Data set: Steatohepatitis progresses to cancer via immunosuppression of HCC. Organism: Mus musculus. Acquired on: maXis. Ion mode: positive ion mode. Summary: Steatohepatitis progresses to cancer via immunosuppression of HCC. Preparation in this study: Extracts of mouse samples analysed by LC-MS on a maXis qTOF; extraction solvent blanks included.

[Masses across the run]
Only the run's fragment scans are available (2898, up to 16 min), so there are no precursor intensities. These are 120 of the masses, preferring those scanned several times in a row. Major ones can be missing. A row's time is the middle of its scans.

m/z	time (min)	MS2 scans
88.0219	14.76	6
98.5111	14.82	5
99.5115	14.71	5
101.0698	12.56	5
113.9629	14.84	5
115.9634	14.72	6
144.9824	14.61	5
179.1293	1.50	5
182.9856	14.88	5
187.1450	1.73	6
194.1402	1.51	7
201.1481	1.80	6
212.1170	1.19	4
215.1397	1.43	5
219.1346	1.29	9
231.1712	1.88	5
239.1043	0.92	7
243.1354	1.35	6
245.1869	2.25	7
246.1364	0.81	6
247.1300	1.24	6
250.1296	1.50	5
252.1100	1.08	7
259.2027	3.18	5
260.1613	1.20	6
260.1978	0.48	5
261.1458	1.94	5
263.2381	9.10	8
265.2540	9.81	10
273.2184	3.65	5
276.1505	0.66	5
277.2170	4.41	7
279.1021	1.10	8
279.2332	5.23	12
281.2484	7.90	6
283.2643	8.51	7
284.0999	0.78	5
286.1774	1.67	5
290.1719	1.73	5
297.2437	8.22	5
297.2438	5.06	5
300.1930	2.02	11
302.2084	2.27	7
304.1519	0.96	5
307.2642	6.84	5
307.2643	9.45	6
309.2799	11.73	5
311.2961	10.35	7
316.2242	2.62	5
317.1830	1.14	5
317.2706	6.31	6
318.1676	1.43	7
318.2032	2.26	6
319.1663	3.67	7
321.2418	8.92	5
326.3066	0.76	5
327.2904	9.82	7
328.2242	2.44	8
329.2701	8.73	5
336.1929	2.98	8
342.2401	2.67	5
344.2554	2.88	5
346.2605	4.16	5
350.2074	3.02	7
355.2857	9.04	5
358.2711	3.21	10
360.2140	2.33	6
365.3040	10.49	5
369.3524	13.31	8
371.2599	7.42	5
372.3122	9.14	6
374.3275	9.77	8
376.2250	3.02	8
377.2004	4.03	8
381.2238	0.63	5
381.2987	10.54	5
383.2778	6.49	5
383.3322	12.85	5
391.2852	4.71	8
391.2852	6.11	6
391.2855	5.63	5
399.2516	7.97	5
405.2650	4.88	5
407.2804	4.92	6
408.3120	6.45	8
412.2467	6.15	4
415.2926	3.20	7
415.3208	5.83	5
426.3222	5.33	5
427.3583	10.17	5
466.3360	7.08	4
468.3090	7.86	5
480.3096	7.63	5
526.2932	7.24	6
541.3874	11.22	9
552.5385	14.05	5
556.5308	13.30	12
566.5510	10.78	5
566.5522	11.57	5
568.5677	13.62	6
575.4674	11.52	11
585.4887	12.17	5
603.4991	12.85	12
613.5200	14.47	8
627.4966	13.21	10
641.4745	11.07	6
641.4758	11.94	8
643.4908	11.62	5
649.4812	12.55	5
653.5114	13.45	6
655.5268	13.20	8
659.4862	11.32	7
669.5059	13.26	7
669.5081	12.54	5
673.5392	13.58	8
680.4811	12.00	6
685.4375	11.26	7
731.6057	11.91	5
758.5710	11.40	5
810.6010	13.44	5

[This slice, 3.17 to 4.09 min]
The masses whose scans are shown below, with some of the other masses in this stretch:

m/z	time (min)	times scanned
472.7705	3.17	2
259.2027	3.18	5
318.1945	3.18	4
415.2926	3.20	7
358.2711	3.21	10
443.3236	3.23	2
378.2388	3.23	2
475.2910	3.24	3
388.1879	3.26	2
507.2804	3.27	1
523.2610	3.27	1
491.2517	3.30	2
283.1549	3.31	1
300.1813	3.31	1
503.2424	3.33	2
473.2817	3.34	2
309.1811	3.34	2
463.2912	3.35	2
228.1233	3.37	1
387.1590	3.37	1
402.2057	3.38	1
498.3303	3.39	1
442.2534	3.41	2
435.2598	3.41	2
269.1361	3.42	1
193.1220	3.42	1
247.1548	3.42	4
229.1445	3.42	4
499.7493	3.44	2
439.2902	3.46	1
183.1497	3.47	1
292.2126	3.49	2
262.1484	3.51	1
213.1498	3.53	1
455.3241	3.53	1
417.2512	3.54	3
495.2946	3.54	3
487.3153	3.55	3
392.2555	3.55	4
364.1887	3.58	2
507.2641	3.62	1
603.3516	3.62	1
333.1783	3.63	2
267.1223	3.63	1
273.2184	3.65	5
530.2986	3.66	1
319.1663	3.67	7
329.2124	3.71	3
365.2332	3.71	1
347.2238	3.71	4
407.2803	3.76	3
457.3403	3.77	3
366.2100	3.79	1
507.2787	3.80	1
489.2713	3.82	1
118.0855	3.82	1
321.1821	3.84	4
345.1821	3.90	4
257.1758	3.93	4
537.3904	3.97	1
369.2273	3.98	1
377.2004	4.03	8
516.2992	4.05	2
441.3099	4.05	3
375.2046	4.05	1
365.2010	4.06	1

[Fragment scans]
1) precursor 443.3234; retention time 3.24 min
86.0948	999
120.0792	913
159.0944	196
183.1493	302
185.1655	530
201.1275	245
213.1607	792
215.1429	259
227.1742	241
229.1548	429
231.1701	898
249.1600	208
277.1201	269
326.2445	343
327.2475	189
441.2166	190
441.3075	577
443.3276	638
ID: No formula scored well. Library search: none.

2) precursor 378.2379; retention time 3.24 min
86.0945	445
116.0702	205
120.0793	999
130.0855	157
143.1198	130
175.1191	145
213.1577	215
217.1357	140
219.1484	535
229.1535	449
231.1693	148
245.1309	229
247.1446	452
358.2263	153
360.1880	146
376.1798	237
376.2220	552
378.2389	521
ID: Composition C20H32N3O4+; not identified further. This scan alone may not settle the call.

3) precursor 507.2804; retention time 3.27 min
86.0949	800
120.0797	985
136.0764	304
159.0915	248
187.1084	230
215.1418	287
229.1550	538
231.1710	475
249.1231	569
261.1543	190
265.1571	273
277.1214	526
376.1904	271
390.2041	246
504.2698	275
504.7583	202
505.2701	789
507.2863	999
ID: Fragments with one fitting formula: 159.0915 C10H11N2+, 120.0797 C8H10N+. No formula scored well. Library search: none.

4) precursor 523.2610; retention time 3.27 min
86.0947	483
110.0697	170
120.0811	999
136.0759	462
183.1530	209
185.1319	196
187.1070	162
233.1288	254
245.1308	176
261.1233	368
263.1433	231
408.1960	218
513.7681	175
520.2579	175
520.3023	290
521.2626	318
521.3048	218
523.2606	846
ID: Fragments with one fitting formula: 136.0759 C8H10NO+, 120.0811 C8H10N+. No formula scored well. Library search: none.

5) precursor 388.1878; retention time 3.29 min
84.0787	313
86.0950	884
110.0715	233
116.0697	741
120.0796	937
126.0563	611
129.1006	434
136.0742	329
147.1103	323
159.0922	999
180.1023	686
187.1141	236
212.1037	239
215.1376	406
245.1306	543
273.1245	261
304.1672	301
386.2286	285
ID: C20H26N3O5+; most likely C20H25N3O5 as [M+H]+. No structure assigned. This scan alone may not settle the call.

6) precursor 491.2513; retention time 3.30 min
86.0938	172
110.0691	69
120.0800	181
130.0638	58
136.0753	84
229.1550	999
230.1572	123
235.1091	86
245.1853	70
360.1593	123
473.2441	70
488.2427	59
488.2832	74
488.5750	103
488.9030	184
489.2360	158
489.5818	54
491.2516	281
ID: C24H35N4O7+; most likely C24H34N4O7 as [M+H]+. No structure assigned. This scan alone may not settle the call.
Structure candidates for C24H34N4O7 [M+H]+, most likely first:
  CCC(C)C(NC(=O)C1CCCN1C(=O)C(Cc1ccccc1)NC(=O)C(N)CC(=O)O)C(=O)O (in silico) (0.12)
  CC(C)CC(NC(=O)C1CCCN1C(=O)C(Cc1ccccc1)NC(=O)C(N)CC(=O)O)C(=O)O (in silico) (0.05)
  not listed (0.83)

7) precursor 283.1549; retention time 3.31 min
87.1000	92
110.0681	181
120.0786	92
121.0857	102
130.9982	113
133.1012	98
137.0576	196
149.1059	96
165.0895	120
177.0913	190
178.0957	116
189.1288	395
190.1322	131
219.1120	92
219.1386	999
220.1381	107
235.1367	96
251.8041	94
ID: Mass differences fit CH2O2 + H2O to 219.1386. Ion formula probably C15H23O5+.

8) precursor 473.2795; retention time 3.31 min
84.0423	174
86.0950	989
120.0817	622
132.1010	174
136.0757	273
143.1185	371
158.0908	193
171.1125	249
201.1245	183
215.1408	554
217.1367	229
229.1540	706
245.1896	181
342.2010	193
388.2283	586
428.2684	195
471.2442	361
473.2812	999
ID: Fragments with one fitting formula: 171.1125 C8H15N2O2+, 136.0757 C8H10NO+. No formula scored well. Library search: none.

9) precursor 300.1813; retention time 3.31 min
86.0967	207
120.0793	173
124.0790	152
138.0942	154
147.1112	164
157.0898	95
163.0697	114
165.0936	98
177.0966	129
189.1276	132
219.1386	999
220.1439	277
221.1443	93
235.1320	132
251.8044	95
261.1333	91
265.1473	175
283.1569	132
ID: Composition C15H26NO5+; not identified further.

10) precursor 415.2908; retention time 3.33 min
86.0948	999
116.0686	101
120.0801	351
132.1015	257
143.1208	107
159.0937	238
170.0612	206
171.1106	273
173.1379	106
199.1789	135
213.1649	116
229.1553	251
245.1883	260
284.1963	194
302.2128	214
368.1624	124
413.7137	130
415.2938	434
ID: Ion formula probably C20H39N4O5+. This scan alone may not settle the call.

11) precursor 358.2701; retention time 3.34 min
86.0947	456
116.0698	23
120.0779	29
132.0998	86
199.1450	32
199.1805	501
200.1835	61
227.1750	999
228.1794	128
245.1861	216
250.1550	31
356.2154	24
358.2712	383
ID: C18H36N3O4+; most likely C18H35N3O4 as [M+H]+. No structure assigned.
Structure candidates for C18H35N3O4 [M+H]+, most likely first:
  Leu-leu-leu, CC(C)CC(N)C(=O)NC(CC(C)C)C(=O)NC(CC(C)C)C(=O)O (0.15)
  Ile-Ile-Ile, CCC(C)C(N)C(=O)NC(C(=O)NC(C(=O)O)C(C)CC)C(C)CC (0.04)
  not listed (0.81)

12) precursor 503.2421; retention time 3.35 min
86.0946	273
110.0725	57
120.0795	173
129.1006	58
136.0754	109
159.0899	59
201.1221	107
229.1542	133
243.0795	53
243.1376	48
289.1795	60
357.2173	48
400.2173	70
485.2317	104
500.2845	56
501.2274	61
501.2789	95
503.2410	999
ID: Fragments with one fitting formula: 136.0754 C8H10NO+. No formula scored well. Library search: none.

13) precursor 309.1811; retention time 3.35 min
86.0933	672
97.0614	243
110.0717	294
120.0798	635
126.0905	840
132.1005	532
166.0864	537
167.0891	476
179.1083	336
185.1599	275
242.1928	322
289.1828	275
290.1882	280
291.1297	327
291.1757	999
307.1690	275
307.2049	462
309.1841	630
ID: Fragments with one fitting formula: 166.0864 C9H12NO2+, 120.0798 C8H10N+. No formula scored well. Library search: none.

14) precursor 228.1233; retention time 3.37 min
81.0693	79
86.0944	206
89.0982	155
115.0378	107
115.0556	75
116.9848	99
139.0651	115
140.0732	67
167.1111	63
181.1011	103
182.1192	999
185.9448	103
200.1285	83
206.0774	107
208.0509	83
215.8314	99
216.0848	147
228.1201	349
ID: Ion formula probably C11H18NO4+.

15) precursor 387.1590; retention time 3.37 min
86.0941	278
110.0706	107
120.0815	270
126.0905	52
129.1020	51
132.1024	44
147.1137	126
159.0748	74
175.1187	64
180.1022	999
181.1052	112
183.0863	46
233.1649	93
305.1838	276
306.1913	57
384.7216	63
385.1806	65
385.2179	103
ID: Fragments with one fitting formula: 129.1020 C6H13N2O+, 110.0706 C5H8N3+. No formula scored well. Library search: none.

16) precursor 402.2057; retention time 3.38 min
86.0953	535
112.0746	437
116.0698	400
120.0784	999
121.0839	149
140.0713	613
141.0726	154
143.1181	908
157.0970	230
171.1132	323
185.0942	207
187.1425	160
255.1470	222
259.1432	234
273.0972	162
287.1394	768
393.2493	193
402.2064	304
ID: C21H28N3O5+; most likely C21H27N3O5 as [M+H]+. No structure assigned.
Structure candidates for C21H27N3O5 [M+H]+, most likely first:
  CC(=O)N1CCCC1C(=O)NC(Cc1ccccc1)C(=O)N1CCCC1C(=O)O (in silico) (0.22)
  not listed (0.78)

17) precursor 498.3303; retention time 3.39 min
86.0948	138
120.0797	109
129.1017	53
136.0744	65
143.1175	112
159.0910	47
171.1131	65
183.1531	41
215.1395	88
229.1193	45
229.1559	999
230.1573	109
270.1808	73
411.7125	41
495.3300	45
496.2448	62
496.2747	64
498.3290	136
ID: C24H44N5O6+; most likely C24H43N5O6 as [M+H]+. No structure assigned.

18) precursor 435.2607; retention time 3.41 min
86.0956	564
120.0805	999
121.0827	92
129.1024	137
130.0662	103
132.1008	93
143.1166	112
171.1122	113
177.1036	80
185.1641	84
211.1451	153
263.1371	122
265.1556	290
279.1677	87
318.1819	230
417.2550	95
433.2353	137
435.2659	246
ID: Ion formula probably C22H35N4O5+.

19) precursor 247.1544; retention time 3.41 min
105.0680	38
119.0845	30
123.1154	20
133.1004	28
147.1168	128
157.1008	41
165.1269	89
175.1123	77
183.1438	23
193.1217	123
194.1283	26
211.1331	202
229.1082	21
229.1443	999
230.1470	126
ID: Mass differences fit 2 H2O to 211.1331, 3 H2O to 193.1217. Ion formula probably C12H23O5+. This scan alone may not settle the call.

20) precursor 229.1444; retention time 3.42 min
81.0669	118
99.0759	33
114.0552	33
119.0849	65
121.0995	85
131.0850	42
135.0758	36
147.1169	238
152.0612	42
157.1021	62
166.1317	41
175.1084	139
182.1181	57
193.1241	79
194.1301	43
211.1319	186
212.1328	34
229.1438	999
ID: Mass differences fit H2O to 211.1319. Composition C12H21O4+; not identified further.

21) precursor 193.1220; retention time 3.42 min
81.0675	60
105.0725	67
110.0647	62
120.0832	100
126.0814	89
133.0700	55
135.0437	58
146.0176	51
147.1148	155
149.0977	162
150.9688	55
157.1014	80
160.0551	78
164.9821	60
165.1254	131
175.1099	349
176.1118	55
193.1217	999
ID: Mass differences fit H2O to 175.1099, CO to 165.1254, CH2O2 to 147.1148. Composition C12H17O2+; not identified further. This scan alone may not settle the call.

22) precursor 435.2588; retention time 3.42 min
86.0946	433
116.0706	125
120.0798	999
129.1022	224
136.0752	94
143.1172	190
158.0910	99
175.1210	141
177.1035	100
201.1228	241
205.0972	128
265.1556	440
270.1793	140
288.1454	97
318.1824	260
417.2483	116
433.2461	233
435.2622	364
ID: Fragments with one fitting formula: 129.1022 C6H13N2O+, 120.0798 C8H10N+, 116.0706 C5H10NO2+. No formula scored well. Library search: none.

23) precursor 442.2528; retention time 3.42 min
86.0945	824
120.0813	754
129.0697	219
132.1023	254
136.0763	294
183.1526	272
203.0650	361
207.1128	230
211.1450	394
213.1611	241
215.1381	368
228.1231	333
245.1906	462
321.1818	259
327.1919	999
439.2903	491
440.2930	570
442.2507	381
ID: Fragments with one fitting formula: 132.1023 C6H14NO2+, 129.0697 C10H9+. No formula scored well. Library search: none.

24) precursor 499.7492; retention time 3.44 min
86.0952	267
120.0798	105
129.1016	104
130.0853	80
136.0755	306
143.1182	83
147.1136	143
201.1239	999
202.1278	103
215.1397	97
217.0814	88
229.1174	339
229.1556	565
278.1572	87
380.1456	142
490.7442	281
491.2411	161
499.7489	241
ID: Fragments with one fitting formula: 143.1182 C7H15N2O+, 136.0755 C8H10NO+, 120.0798 C8H10N+. No formula scored well. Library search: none.

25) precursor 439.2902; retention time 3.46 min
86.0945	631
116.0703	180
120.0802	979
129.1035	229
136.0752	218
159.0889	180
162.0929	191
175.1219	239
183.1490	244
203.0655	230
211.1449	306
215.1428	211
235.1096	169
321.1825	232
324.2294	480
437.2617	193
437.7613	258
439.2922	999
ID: Ion formula probably C22H39N4O5+. This scan alone may not settle the call.

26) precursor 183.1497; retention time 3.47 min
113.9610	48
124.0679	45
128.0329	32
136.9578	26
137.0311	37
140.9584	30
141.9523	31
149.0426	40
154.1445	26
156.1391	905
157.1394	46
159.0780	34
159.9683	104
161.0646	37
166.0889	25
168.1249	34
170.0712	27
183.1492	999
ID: Mass differences fit HCN to 156.1391. Composition C10H19N2O+; not identified further. This scan alone may not settle the call.

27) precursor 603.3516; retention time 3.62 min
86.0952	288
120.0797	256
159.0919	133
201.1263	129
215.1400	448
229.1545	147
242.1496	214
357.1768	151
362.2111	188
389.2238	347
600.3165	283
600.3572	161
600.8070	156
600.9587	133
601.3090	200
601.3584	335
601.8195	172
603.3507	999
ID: Fragments with one fitting formula: 159.0919 C10H11N2+, 120.0797 C8H10N+. No formula scored well. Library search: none.

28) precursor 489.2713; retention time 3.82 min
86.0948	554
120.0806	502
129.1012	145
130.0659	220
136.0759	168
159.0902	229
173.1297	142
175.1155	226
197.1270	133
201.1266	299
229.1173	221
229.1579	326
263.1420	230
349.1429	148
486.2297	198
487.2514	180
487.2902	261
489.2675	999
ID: Ion formula probably C25H37N4O6+. Another ion of the same compound would help confirm this.

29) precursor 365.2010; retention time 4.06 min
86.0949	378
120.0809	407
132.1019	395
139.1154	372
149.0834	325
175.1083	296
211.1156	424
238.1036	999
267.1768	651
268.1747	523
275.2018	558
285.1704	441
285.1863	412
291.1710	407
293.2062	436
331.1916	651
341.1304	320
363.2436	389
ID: Fragments with one fitting formula: 132.1019 C6H14NO2+, 120.0809 C8H10N+. No formula scored well. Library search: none.

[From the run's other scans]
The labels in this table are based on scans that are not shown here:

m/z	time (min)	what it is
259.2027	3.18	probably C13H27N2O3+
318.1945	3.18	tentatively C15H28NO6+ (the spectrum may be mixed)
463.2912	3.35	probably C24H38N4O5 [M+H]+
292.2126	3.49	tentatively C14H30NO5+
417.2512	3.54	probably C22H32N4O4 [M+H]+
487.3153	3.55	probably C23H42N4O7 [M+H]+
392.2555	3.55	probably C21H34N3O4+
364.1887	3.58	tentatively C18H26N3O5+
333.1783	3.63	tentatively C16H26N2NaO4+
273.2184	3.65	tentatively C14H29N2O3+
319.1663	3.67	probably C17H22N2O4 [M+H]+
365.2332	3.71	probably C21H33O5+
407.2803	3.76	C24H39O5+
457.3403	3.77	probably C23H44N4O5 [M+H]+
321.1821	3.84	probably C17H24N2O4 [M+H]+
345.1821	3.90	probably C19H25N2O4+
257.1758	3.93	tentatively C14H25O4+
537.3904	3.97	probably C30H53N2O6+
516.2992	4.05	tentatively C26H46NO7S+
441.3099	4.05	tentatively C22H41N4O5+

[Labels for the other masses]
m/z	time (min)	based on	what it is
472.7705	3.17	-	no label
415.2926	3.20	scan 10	tentatively C20H39N4O5+
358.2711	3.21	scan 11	probably C18H35N3O4 [M+H]+
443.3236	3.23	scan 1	no label
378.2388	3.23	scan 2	probably C20H32N3O4+
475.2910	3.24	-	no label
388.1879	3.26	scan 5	probably C20H25N3O5 [M+H]+
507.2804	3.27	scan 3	no label
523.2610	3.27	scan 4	no label
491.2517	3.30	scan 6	probably C24H34N4O7 [M+H]+
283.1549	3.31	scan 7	tentatively C15H23O5+
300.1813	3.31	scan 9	probably C15H26NO5+
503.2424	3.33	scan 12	no label
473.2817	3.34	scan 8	no label
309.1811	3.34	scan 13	no label
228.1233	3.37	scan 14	tentatively C11H18NO4+
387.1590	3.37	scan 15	no label
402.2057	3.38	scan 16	probably C21H27N3O5 [M+H]+
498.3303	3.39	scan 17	probably C24H43N5O6 [M+H]+
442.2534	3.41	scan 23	no label
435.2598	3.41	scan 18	tentatively C22H35N4O5+
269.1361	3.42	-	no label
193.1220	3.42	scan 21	probably C12H17O2+
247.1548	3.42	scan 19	tentatively C12H23O5+
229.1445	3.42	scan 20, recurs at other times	probably C12H21O4+ (perhaps background, or a peak's tail)
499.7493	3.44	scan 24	no label
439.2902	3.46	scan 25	tentatively C22H39N4O5+
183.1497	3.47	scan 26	probably C10H19N2O+
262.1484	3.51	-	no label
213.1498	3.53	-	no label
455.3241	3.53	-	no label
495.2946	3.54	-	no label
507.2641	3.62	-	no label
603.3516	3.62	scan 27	no label
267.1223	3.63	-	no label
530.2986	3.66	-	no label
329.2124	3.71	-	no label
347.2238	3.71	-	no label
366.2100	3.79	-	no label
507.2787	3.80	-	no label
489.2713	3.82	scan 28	tentatively C25H37N4O6+
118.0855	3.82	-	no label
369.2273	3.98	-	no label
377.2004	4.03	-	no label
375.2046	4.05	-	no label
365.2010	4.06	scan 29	no label